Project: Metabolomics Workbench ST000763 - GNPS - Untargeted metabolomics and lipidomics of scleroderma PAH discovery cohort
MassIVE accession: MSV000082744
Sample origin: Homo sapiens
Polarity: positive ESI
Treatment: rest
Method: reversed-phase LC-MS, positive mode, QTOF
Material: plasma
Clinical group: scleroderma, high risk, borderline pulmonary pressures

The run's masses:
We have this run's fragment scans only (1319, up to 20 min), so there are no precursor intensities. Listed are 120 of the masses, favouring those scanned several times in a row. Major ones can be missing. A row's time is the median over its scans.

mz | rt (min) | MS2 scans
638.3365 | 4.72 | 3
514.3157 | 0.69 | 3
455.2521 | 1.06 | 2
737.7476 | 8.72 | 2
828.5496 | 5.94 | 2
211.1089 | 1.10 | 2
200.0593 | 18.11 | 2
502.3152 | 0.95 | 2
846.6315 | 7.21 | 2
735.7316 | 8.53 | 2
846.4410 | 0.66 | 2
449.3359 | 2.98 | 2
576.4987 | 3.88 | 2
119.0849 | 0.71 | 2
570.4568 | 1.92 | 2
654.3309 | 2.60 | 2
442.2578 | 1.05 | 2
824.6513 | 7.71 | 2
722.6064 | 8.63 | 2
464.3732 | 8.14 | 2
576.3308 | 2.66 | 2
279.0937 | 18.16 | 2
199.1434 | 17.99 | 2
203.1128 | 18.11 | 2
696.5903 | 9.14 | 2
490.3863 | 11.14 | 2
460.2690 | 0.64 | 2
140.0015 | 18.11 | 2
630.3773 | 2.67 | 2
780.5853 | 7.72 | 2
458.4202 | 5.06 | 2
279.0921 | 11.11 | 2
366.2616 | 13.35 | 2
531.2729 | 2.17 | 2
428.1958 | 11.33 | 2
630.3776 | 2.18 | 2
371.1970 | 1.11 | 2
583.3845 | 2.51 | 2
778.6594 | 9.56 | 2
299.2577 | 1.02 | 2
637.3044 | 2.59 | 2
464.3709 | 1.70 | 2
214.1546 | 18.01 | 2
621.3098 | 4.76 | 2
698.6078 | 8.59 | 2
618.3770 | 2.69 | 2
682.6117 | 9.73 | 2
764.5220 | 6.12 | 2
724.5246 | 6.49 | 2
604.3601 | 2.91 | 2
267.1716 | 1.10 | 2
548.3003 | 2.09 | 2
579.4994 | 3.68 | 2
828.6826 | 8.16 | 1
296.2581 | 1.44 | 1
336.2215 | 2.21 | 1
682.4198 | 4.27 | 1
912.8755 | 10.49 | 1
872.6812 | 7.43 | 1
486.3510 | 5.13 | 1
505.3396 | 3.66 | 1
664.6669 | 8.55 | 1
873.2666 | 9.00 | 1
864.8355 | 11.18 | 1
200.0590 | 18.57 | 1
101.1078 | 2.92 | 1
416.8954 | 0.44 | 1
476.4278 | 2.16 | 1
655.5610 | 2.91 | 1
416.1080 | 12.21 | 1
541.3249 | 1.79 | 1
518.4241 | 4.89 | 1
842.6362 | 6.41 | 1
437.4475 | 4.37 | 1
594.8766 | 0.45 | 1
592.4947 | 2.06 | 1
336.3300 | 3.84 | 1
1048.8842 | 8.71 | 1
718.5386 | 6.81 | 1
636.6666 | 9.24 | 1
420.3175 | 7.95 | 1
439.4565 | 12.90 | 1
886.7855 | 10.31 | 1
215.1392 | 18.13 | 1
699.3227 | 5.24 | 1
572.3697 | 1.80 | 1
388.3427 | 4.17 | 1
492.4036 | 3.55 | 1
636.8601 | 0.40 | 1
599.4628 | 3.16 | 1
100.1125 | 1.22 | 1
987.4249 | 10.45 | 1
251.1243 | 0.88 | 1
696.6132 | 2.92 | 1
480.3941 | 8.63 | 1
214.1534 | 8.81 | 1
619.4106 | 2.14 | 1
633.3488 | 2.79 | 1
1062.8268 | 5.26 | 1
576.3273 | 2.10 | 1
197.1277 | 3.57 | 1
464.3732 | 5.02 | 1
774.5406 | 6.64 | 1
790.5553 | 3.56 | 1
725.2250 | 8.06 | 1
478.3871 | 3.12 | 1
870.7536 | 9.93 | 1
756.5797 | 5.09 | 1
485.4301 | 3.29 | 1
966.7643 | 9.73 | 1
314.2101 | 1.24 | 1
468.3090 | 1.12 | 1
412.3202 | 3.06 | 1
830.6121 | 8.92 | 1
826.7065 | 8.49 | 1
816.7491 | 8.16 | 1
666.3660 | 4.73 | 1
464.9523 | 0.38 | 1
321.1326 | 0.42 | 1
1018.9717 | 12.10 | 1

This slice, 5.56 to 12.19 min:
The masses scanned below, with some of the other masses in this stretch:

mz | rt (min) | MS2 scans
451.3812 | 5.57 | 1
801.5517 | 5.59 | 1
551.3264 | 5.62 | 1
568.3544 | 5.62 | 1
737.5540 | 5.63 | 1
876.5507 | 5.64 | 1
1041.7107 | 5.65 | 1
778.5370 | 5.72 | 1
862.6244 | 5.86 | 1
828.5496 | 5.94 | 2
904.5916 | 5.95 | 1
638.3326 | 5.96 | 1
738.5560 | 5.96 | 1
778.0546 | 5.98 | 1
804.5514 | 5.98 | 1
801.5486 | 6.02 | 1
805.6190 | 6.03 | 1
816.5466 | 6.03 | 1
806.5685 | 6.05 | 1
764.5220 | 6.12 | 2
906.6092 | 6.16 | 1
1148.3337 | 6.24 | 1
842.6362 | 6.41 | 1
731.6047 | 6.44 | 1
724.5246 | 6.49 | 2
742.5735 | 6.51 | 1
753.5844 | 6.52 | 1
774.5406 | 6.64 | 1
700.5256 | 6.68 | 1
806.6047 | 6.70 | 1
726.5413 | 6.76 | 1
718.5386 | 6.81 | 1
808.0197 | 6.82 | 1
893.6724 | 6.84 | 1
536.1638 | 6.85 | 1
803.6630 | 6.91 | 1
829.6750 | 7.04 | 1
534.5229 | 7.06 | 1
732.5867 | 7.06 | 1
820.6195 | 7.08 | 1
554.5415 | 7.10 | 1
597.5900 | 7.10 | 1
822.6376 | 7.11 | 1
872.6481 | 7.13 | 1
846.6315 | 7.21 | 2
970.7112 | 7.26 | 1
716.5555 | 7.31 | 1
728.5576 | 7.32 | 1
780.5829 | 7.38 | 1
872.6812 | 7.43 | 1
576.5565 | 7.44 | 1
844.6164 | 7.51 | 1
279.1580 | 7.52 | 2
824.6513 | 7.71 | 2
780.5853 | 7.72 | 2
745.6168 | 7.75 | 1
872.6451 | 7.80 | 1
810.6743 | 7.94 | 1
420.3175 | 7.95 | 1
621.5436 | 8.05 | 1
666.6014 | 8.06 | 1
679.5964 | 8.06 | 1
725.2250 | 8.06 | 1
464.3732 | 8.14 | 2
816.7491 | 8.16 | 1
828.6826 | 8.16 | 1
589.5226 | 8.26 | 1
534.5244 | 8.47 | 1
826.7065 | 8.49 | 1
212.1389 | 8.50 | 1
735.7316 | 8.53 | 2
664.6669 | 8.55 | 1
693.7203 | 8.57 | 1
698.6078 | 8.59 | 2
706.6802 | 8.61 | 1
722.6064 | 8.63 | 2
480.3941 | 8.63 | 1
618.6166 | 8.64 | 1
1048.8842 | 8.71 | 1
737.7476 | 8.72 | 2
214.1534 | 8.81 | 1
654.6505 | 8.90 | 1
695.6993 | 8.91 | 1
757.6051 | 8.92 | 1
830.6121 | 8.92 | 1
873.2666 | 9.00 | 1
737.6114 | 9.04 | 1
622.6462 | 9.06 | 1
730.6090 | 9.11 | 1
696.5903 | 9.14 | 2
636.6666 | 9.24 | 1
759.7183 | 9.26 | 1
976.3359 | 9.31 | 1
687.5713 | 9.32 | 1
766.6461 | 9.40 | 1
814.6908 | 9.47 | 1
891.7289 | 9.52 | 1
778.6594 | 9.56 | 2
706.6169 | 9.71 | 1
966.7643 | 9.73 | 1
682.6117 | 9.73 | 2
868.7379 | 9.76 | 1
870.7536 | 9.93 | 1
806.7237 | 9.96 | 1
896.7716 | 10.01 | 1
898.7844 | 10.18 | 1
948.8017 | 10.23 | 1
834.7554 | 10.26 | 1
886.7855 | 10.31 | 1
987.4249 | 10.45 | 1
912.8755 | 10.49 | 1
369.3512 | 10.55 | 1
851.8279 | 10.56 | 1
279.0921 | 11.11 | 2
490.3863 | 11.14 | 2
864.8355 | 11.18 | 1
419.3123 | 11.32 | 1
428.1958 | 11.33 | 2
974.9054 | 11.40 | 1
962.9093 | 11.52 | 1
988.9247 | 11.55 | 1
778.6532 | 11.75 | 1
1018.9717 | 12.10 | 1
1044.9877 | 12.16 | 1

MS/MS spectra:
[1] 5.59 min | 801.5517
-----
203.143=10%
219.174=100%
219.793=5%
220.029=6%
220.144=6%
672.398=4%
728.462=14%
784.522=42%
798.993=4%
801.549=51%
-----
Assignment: [M+NH4]+ of C48H69N3O6; best candidate, uncertain: Irganox 3114, CC(C)(C)c1cc(Cn2c(=O)n(Cc3cc(C(C)(C)C)c(O)c(C(C)(C)C)c3)c(=O)n(Cc3cc(C(C)(C)C)c(O)c(C(C)(C)C)c3)c2=O)cc(C(C)(C)C)c1O.
Annotated peaks:
  203.143 C14H19O+
  219.174 C15H23O+
  220.144 C12H18N3O+
  728.462 C44H62N3O6+ (loss of C4H11N)
  784.522 C48H70N3O6+ (loss of NH3)
  801.549 C48H73N4O6+ (precursor)
Structure candidates for C48H69N3O6 [M+NH4]+, most likely first:
  Irganox 3114, CC(C)(C)c1cc(Cn2c(=O)n(Cc3cc(C(C)(C)C)c(O)c(C(C)(C)C)c3)c(=O)n(Cc3cc(C(C)(C)C)c(O)c(C(C)(C)C)c3)c2=O)cc(C(C)(C)C)c1O 66%
  something else 34%

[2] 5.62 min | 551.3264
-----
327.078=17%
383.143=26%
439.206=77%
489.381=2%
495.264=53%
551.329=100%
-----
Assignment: [M+H]+ of C34H47O4P; best candidate, uncertain: bis(2,4-ditert-butylphenyl) phenyl phosphate, CC(C)(C)c1ccc(OP(=O)(Oc2ccccc2)Oc2ccc(C(C)(C)C)cc2C(C)(C)C)c(C(C)(C)C)c1.
Annotated peaks:
  327.078 C18H16O4P+
  383.143 C22H24O4P+ (loss of C12H24)
  439.206 C26H32O4P+ (loss of C8H16)
  495.264 C30H40O4P+ (loss of C4H8)
  551.329 C34H48O4P+ (precursor)
Structure candidates for C34H47O4P [M+H]+, most likely first:
  bis(2,4-ditert-butylphenyl) phenyl phosphate, CC(C)(C)c1ccc(OP(=O)(Oc2ccccc2)Oc2ccc(C(C)(C)C)cc2C(C)(C)C)c(C(C)(C)C)c1 55%
  something else 45%

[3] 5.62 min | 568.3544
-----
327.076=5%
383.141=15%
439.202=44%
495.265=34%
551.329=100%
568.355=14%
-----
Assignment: Appears at about the same time as scan 2, and together they fit one molecule, C34H47O4P, as [M+H]+ there and [M+NH4]+ here. The ion is then C34H51NO4P+.
Annotated peaks:
  383.141 C22H24O4P+ (loss of C12H27N)
  439.202 C26H32O4P+ (loss of C8H19N)
  495.265 C30H40O4P+ (loss of C4H11N)
  551.329 C34H48O4P+ (loss of NH3)
  568.355 C34H51NO4P+ (precursor)
Structure candidates for C34H47O4P [M+NH4]+, most likely first:
  bis(2,4-ditert-butylphenyl) phenyl phosphate, CC(C)(C)c1ccc(OP(=O)(Oc2ccccc2)Oc2ccc(C(C)(C)C)cc2C(C)(C)C)c(C(C)(C)C)c1 22%
  CC(C)(C)c1ccc(OP(=O)(Oc2ccc(C(C)(C)C)cc2)Oc2ccc(C(C)(C)C)cc2C(C)(C)C)cc1 (in silico) 12%
  something else 66%

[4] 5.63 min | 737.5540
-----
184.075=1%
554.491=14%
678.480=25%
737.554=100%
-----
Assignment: Likely the lipid SM 35:2;O2 (C40H79N2O6P, [M+Na]+).
Annotated peaks:
  678.480 C37H70NNaO6P+ (loss of C3H9N)
  737.554 C40H79N2NaO6P+ (precursor)

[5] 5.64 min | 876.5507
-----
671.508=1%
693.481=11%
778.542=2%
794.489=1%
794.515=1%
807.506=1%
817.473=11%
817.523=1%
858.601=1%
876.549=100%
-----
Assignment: C50H80NNaO8P+; most likely C50H80NO8P as [M+Na]+. No structure assigned. A better scan would help confirm this.
Annotated peaks:
  817.473 C47H71NaO8P+ (loss of C3H9N)
  876.549 C50H80NNaO8P+ (precursor)

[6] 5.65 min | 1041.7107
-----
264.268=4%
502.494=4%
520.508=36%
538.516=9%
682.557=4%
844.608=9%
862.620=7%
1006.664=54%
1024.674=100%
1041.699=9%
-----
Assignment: C52H101N2O18+; most likely C52H97NO18 as [M+NH4]+. No structure assigned.
Annotated peaks:
  862.620 C46H88NO13+ (loss of C6H13NO5)
  1006.664 C52H96NO17+ (loss of H2O + NH3)
  1024.674 C52H98NO18+ (loss of NH3)
  1041.699 C52H101N2O18+ (precursor)

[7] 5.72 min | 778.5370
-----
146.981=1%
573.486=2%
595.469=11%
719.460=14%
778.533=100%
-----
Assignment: Tentative composition C42H78NNaO8P+.
Annotated peaks:
  146.981 C2H5NaO4P+
  719.460 C39H69NaO8P+ (loss of C3H9N)
  778.533 C42H78NNaO8P+ (precursor)

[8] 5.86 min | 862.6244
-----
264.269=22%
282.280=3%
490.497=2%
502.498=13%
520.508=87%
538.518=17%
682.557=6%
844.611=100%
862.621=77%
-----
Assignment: A weak lead: Hex2Cer 34:1;O2, C46H87NO13, [M+H]+.
Annotated peaks:
  264.269 C18H34N+
  502.498 C34H64NO+
  520.508 C34H66NO2+
  538.518 C34H68NO3+
  844.611 C46H86NO12+ (loss of H2O)
  862.621 C46H88NO13+ (precursor)

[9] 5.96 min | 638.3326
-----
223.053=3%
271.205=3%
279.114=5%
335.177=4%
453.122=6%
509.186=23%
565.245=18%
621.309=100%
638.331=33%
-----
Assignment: Tentative composition C33H54NO7P2+.
Annotated peaks:
  453.122 C21H27O7P2+ (loss of C12H27N)
  509.186 C25H35O7P2+ (loss of C8H19N)
  565.245 C29H43O7P2+ (loss of C4H11N)
  621.309 C33H51O7P2+ (loss of NH3)
  638.331 C33H54NO7P2+ (precursor)
Structure candidates for C33H50O7P2 [M+NH4]+, most likely first:
  CC(C)(C)c1ccc(OP2OCC3(CO2)COP(=O)(Oc2ccc(C(C)(C)C)cc2C(C)(C)C)OC3)c(C(C)(C)C)c1 39%
  something else 61%

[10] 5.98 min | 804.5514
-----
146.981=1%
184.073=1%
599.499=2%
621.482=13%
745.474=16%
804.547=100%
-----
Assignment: C44H80NNaO8P+; most likely C44H80NO8P as [M+Na]+. No structure assigned.
Annotated peaks:
  146.981 C2H5NaO4P+
  745.474 C41H71NaO8P+ (loss of C3H9N)
  804.547 C44H80NNaO8P+ (precursor)

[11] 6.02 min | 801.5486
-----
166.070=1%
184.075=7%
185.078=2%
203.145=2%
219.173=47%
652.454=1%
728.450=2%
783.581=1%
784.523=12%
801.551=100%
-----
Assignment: [M+NH4]+ of C48H69N3O6; best candidate, uncertain: Irganox 3114, CC(C)(C)c1cc(Cn2c(=O)n(Cc3cc(C(C)(C)C)c(O)c(C(C)(C)C)c3)c(=O)n(Cc3cc(C(C)(C)C)c(O)c(C(C)(C)C)c3)c2=O)cc(C(C)(C)C)c1O.
Annotated peaks:
  184.075 C12H10NO+
  219.173 C15H23O+
  784.523 C48H70N3O6+ (loss of NH3)
  801.551 C48H73N4O6+ (precursor)
Structure candidates for C48H69N3O6 [M+NH4]+, most likely first:
  Irganox 3114, CC(C)(C)c1cc(Cn2c(=O)n(Cc3cc(C(C)(C)C)c(O)c(C(C)(C)C)c3)c(=O)n(Cc3cc(C(C)(C)C)c(O)c(C(C)(C)C)c3)c2=O)cc(C(C)(C)C)c1O 63%
  something else 37%

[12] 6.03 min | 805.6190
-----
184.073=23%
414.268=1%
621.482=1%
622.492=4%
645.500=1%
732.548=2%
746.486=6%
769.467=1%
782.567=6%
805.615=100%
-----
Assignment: Tentative composition C45H87N2NaO6P+. This ion alone may not settle the call.

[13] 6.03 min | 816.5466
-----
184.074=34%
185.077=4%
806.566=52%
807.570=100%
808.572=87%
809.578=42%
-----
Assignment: Tentative composition C45H80NNaO8P+. A better scan would help confirm this. Much of the strong signal is not assigned to this ion.

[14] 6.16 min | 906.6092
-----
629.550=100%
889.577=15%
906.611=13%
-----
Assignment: C47H89NO13P+; most likely C47H85O13P as [M+NH4]+. No structure assigned. A better scan would help confirm this.
Annotated peaks:
  629.550 C41H73O4+
  889.577 C47H86O13P+ (loss of NH3)
  906.611 C47H89NO13P+ (precursor)

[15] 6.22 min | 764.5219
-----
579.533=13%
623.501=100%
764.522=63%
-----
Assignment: Ion formula C43H75NO8P+; adduct and structure open.

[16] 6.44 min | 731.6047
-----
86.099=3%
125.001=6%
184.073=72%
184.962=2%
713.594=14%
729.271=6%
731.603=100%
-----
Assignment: Lipid: SM 36:1;O2 (C41H83N2O6P, [M+H]+).
Annotated peaks:
  125.001 C2H6O4P+
  184.073 C5H15NO4P+
  713.594 C41H82N2O5P+ (loss of H2O)
  731.603 C41H84N2O6P+ (precursor)

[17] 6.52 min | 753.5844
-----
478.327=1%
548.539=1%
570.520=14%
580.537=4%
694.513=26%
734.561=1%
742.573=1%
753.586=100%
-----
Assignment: Elutes with scan 16, and the two masses fit one molecule, C41H83N2O6P, as [M+H]+ there and [M+Na]+ here. So this ion is probably C41H83N2NaO6P+.
Annotated peaks:
  694.513 C38H74NNaO6P+ (loss of C3H9N)
  753.586 C41H83N2NaO6P+ (precursor)

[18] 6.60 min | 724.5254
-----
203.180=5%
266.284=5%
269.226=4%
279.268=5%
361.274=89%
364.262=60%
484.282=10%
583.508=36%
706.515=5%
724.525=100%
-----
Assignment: A weak lead: PE O-36:5, C41H74NO7P, [M+H]+.
Annotated peaks:
  203.180 C15H23+
  266.284 C18H36N+
  269.226 C20H29+
  279.268 C19H35O+
  361.274 C23H37O3+
  484.282 C25H43NO6P+
  583.508 C39H67O3+ (loss of C2H8NO4P)
  706.515 C41H73NO6P+ (loss of H2O)
  724.525 C41H75NO7P+ (precursor)

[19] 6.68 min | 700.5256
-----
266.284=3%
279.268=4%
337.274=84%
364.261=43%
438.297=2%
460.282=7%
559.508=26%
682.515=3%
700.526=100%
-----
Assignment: A weak lead: PE O-34:3, C39H74NO7P, [M+H]+.
Annotated peaks:
  279.268 C19H35O+
  337.274 C21H37O3+
  364.261 C18H39NO4P+
  460.282 C23H43NO6P+
  559.508 C37H67O3+ (loss of C2H8NO4P)
  700.526 C39H75NO7P+ (precursor)

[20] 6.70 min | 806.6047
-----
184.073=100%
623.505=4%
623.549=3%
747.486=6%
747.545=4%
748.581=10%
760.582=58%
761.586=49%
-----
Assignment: Tentative composition C47H85NO7P+. A better scan would help confirm this.
Annotated peaks:
  184.073 C5H15NO4P+
  748.581 C45H81O6P+•
  760.582 C46H81O6P+•
  761.586 C46H82O6P+ (loss of CH3NO)

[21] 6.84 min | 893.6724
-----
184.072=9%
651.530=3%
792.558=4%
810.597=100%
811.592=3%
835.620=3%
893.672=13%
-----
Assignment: Tentative composition C51H94N2O8P+.
Annotated peaks:
  184.072 C5H15NO4P+
  810.597 C46H85NO8P+ (loss of C5H9N)
  893.672 C51H94N2O8P+ (precursor)

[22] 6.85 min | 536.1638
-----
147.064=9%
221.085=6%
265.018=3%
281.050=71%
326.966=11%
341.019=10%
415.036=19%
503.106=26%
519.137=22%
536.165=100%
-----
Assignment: Likely siloxane background ion.

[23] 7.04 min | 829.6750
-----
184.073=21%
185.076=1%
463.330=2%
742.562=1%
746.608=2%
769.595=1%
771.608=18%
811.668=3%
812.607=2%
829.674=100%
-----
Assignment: Tentative composition C47H94N2O7P+.
Annotated peaks:
  184.073 C5H15NO4P+
  463.330 C23H48N2O5P+
  746.608 C42H85NO7P+ (loss of C5H9N)
  811.668 C47H92N2O6P+ (loss of H2O)
  829.674 C47H94N2O7P+ (precursor)

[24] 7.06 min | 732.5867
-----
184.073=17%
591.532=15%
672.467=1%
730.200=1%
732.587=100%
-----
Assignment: Likely the lipid PC O-33:1 (C41H82NO7P, [M+H]+). A better scan would help confirm this.
Annotated peaks:
  184.073 C5H15NO4P+
  591.532 C38H71O4+
  732.587 C41H83NO7P+ (precursor)

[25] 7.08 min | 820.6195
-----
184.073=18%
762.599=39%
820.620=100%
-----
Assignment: Tentative composition C48H87NO7P+. A better scan would help confirm this.

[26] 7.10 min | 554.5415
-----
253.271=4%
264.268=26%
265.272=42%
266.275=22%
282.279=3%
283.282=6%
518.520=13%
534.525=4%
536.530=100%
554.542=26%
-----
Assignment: Tentative composition C35H70NO3+. The selected precursor is its M+2 isotope peak.

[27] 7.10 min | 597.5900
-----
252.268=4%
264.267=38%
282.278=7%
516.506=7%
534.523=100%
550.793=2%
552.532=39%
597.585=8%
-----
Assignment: Likely the lipid Cer 37:1;O2 (C37H73NO3, [M+NH4]+).
Annotated peaks:
  264.267 C18H34N+
  282.278 C18H36NO+
  534.523 C35H68NO2+
  552.532 C35H70NO3+ (loss of C2H7N)

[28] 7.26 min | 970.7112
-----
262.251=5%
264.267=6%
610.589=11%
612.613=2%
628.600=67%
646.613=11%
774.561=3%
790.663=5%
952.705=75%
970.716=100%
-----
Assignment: A weak lead: Hex2Cer 42:3;O2, C54H99NO13, [M+H]+.
Annotated peaks:
  262.251 C18H32N+
  264.267 C18H34N+
  646.613 C42H80NO3+
  952.705 C54H98NO12+ (loss of H2O)
  970.716 C54H100NO13+ (precursor)

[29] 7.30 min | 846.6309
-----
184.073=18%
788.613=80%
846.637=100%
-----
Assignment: C50H89NO7P+; most likely C50H88NO7P as [M+H]+. No structure assigned.
Annotated peaks:
  184.073 C5H15NO4P+
  788.613 C48H85O6P+•
  846.637 C50H89NO7P+ (precursor)

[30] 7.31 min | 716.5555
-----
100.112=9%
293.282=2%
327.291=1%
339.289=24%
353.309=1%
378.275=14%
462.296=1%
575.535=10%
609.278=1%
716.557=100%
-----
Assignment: Tentative composition C40H79NO7P+.
Annotated peaks:
  100.112 C6H14N+
  327.291 C20H39O3+
  339.289 C21H39O3+
  378.275 C19H41NO4P+
  462.296 C23H45NO6P+
  716.557 C40H79NO7P+ (precursor)

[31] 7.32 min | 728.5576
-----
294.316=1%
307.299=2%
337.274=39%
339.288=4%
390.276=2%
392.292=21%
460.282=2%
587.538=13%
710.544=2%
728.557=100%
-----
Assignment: A weak lead: PE O-36:3, C41H78NO7P, [M+H]+.
Annotated peaks:
  307.299 C21H39O+
  337.274 C21H37O3+
  339.288 C21H39O3+
  390.276 C20H41NO4P+
  460.282 C23H43NO6P+
  587.538 C39H71O3+ (loss of C2H8NO4P)
  728.557 C41H79NO7P+ (precursor)

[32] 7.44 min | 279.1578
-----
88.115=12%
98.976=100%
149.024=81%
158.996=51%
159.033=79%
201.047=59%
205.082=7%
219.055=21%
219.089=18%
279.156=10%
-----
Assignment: Probably not a sample metabolite as such: calcium adduct ion, CaC10H27N2O4+.

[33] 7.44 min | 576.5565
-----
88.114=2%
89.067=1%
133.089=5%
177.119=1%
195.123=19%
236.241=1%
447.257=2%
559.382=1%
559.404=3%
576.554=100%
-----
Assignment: Tentative composition C34H74NO5+. A better scan would help confirm this.
Annotated peaks:
  195.123 C8H19O5+
  576.554 C34H74NO5+ (precursor)
Structure candidates for C34H70O5 [M+NH4]+, most likely first:
  CCCCCCCCCCCCCCCCCCCCCCCCCCOCCOCCOCCOCCO (in silico) 10%
  CCCCCCCCCCCCCOCCOCCOCCOCCOCCCCCCCCCCCCC 4%
  something else 86%

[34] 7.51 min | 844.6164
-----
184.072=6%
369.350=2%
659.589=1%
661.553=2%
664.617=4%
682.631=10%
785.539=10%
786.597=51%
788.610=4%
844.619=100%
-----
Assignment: C48H88NNaO7P+; most likely C48H88NO7P as [M+Na]+. No structure assigned. Class: Glycerophospholipids. A better scan would help confirm this.
Annotated peaks:
  786.597 C48H83O6P+•
  844.619 C48H88NNaO7P+ (precursor)

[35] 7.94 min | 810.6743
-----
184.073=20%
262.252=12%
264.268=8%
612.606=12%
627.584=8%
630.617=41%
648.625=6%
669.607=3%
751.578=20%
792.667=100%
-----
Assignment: A weak lead: HexCer 42:2;O2, C48H91NO8, [M+H]+.
Annotated peaks:
  262.252 C18H32N+
  264.268 C18H34N+
  630.617 C42H80NO2+ (loss of C6H12O6)
  648.625 C42H82NO3+ (loss of C6H10O5)
  792.667 C48H90NO7+ (loss of H2O)

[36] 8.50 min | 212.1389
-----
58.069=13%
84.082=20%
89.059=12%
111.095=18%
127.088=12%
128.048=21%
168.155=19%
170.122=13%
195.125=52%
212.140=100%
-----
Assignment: Fragments with one fitting formula: 89.059 C4H9O2+, 84.082 C5H10N+.

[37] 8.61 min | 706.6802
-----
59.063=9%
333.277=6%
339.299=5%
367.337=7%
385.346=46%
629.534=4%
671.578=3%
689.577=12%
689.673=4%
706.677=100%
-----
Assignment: Formula candidates: C44H88N3O3+ 0.34.

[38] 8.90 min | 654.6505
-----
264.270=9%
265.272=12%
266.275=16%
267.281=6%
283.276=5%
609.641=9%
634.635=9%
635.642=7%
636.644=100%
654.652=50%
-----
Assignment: Mass differences fit H2O to 636.644. Formula candidates: C45H84NO+ 0.14.

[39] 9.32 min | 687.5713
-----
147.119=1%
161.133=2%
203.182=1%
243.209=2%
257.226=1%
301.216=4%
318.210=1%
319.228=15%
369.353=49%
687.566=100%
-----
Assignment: Tentative composition C47H75O3+. This ion alone may not settle the call.
Annotated peaks:
  301.216 C20H29O2+
  319.228 C20H31O3+
  369.353 C27H45+
  687.566 C47H75O3+ (precursor)

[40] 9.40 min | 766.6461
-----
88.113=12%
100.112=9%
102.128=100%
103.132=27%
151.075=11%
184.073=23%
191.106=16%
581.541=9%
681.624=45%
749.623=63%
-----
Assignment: Mass differences fit NH3 to 749.623. Fragments with one fitting formula: 102.128 C6H16N+, 100.112 C6H14N+, 88.113 C5H14N+.

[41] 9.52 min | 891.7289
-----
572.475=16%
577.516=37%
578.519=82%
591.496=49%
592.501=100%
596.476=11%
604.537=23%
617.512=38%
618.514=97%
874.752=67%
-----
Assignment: Ion formula C57H96NO6+; adduct and structure open. The selected precursor is its M+1 isotope peak.

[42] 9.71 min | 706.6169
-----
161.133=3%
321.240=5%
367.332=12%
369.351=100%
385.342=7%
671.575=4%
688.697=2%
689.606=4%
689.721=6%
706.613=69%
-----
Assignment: Likely the lipid CE 20:4;O (C47H76O3, [M+NH4]+). A better scan would help confirm this.
Annotated peaks:
  369.351 C27H45+
  671.575 C47H75O2+ (loss of H2O + NH3)
  706.613 C47H80NO3+ (precursor)

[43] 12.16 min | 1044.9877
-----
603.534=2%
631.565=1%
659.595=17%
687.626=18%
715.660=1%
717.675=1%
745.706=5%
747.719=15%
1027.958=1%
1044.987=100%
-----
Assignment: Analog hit: TG 58:2 | [M+NH4]+ | delta +84.0939 | +C6H12. Ion C67H130NO6+, neutral C67H126O6. Likely change: C6H12 more (longer chain). The scaffold is a hypothesis.
Annotated peaks:
  603.534 C39H71O4+
  631.565 C41H75O4+
  659.595 C43H79O4+
  687.626 C45H83O4+
  715.660 C47H87O4+
  745.706 C49H93O4+
  747.719 C49H95O4+
  1044.987 C67H130NO6+ (precursor)

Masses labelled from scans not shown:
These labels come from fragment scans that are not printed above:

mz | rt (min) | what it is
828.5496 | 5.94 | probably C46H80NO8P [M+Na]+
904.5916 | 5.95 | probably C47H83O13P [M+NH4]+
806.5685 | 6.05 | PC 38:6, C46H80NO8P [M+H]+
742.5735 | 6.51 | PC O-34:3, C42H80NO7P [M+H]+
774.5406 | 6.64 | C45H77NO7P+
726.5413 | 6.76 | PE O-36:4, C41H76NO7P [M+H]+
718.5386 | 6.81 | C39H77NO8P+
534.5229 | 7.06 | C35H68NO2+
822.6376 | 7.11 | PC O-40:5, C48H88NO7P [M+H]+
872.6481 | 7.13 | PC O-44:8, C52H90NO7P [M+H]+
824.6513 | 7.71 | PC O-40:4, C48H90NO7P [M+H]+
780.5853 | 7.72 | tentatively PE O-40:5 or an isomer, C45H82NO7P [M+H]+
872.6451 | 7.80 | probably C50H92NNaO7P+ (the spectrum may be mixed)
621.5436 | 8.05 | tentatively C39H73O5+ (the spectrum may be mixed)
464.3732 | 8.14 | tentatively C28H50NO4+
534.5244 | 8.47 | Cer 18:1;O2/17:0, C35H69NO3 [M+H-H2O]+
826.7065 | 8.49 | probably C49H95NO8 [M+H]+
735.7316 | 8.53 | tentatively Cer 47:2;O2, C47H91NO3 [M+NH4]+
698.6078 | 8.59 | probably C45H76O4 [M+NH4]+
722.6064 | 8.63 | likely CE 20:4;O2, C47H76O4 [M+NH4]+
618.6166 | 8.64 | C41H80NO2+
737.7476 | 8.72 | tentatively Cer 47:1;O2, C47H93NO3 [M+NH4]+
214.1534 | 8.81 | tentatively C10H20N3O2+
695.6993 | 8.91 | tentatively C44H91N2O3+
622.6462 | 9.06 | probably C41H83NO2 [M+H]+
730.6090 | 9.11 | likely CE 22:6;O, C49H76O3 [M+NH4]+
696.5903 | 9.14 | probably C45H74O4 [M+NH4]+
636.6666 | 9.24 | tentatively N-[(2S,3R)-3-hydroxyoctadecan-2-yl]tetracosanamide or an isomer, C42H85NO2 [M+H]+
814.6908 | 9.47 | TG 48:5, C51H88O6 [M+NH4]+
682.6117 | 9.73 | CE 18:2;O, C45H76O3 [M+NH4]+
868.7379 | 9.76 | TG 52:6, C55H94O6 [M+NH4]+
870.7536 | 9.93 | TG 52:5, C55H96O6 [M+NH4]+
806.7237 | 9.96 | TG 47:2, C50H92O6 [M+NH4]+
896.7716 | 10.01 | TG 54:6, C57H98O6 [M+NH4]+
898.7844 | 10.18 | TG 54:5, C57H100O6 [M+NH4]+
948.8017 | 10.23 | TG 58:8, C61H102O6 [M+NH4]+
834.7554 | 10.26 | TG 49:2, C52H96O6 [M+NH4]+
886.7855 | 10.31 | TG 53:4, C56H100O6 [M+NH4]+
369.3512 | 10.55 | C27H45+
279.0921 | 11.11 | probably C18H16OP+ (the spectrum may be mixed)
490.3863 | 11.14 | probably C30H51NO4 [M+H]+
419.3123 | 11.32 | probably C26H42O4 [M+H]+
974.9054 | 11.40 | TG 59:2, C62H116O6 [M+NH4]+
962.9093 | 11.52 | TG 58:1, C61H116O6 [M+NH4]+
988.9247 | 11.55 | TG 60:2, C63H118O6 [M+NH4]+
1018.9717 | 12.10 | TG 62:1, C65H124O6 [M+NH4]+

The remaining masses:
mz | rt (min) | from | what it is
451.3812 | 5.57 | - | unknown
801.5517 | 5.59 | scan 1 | tentatively Irganox 3114, C48H69N3O6 [M+NH4]+, usually a lab contaminant
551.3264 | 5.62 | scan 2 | tentatively bis(2,4-ditert-butylphenyl) phenyl phosphate, C34H47O4P [M+H]+, usually a lab contaminant
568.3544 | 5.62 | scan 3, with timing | probably [M+NH4]+ of the molecule that gives 551.3264 (tentatively bis(2,4-ditert-butylphenyl) phenyl phosphate), usually a lab contaminant
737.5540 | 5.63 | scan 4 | likely SM 35:2;O2, C40H79N2O6P [M+Na]+
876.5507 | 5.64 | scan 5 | probably C50H80NO8P [M+Na]+
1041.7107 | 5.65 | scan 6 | probably C52H97NO18 [M+NH4]+
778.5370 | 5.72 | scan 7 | tentatively C42H78NNaO8P+
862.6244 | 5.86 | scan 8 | tentatively Hex2Cer 34:1;O2, C46H87NO13 [M+H]+
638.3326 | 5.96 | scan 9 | tentatively C33H54NO7P2+
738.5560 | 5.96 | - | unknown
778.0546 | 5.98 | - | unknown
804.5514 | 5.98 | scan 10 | probably C44H80NO8P [M+Na]+
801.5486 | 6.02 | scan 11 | tentatively Irganox 3114, C48H69N3O6 [M+NH4]+, usually a lab contaminant
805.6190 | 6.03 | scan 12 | tentatively C45H87N2NaO6P+
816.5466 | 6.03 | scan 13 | tentatively C45H80NNaO8P+ (the spectrum may be mixed)
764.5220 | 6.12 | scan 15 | probably C43H75NO8P+
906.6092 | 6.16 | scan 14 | probably C47H85O13P [M+NH4]+
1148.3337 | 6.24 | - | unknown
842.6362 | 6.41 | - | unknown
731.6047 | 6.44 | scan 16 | SM 36:1;O2, C41H83N2O6P [M+H]+
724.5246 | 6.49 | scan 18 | tentatively PE O-36:5, C41H74NO7P [M+H]+
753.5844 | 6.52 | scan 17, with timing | probably [M+Na]+ of the molecule that gives 731.6047 (SM 36:1;O2)
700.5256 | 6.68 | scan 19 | tentatively PE O-34:3, C39H74NO7P [M+H]+
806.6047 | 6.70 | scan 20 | tentatively C47H85NO7P+
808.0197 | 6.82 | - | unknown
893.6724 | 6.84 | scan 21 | tentatively C51H94N2O8P+
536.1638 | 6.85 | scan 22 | probably a siloxane background ion
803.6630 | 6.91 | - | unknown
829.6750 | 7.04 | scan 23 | tentatively C47H94N2O7P+
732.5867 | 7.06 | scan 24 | likely PC O-33:1, C41H82NO7P [M+H]+
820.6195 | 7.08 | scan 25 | tentatively C48H87NO7P+
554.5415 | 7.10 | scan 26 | perhaps an isotope peak of C35H70NO3+
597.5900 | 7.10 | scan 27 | likely Cer 37:1;O2, C37H73NO3 [M+NH4]+
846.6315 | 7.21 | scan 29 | probably C50H88NO7P [M+H]+
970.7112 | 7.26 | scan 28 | tentatively Hex2Cer 42:3;O2, C54H99NO13 [M+H]+
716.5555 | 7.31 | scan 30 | tentatively C40H79NO7P+
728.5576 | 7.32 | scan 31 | tentatively PE O-36:3, C41H78NO7P [M+H]+
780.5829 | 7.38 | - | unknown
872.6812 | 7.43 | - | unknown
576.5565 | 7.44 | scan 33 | tentatively C34H74NO5+
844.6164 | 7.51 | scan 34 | probably C48H88NO7P [M+Na]+
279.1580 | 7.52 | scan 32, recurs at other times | probably a calcium adduct ion (perhaps background, or a peak's tail)
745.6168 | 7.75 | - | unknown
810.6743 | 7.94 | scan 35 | tentatively HexCer 42:2;O2, C48H91NO8 [M+H]+
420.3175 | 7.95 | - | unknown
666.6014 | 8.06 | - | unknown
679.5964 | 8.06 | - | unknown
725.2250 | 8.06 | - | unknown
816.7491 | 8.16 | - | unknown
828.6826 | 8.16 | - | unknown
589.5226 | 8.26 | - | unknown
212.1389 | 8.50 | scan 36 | unknown
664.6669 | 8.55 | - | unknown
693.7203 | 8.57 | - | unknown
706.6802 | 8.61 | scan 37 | unknown
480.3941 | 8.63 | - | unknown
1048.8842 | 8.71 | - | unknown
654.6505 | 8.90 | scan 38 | unknown
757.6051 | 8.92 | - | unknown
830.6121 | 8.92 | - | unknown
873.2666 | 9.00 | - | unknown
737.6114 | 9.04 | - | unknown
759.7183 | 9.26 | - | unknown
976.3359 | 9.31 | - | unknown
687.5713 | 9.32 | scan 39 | tentatively C47H75O3+
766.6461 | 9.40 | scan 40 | unknown
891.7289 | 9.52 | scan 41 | perhaps an isotope peak of C57H96NO6+
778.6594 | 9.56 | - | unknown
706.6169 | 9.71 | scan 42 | likely CE 20:4;O, C47H76O3 [M+NH4]+
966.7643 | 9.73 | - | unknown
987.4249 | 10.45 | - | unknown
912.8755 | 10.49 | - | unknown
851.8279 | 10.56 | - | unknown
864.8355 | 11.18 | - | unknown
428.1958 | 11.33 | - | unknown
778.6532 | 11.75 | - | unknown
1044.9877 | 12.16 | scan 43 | probably C67H126O6 [M+NH4]+

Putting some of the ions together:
- At 5.62 min, 2 masses probably come from one molecule, tentatively bis(2,4-ditert-butylphenyl) phenyl phosphate (C34H47O4P), usually a lab contaminant: 551.3264 [M+H]+ and 568.3544 [M+NH4]+.
- At 6.44 min, 2 masses probably come from one molecule, SM 36:1;O2 (C41H83N2O6P): 731.6047 [M+H]+ and 753.5844 [M+Na]+.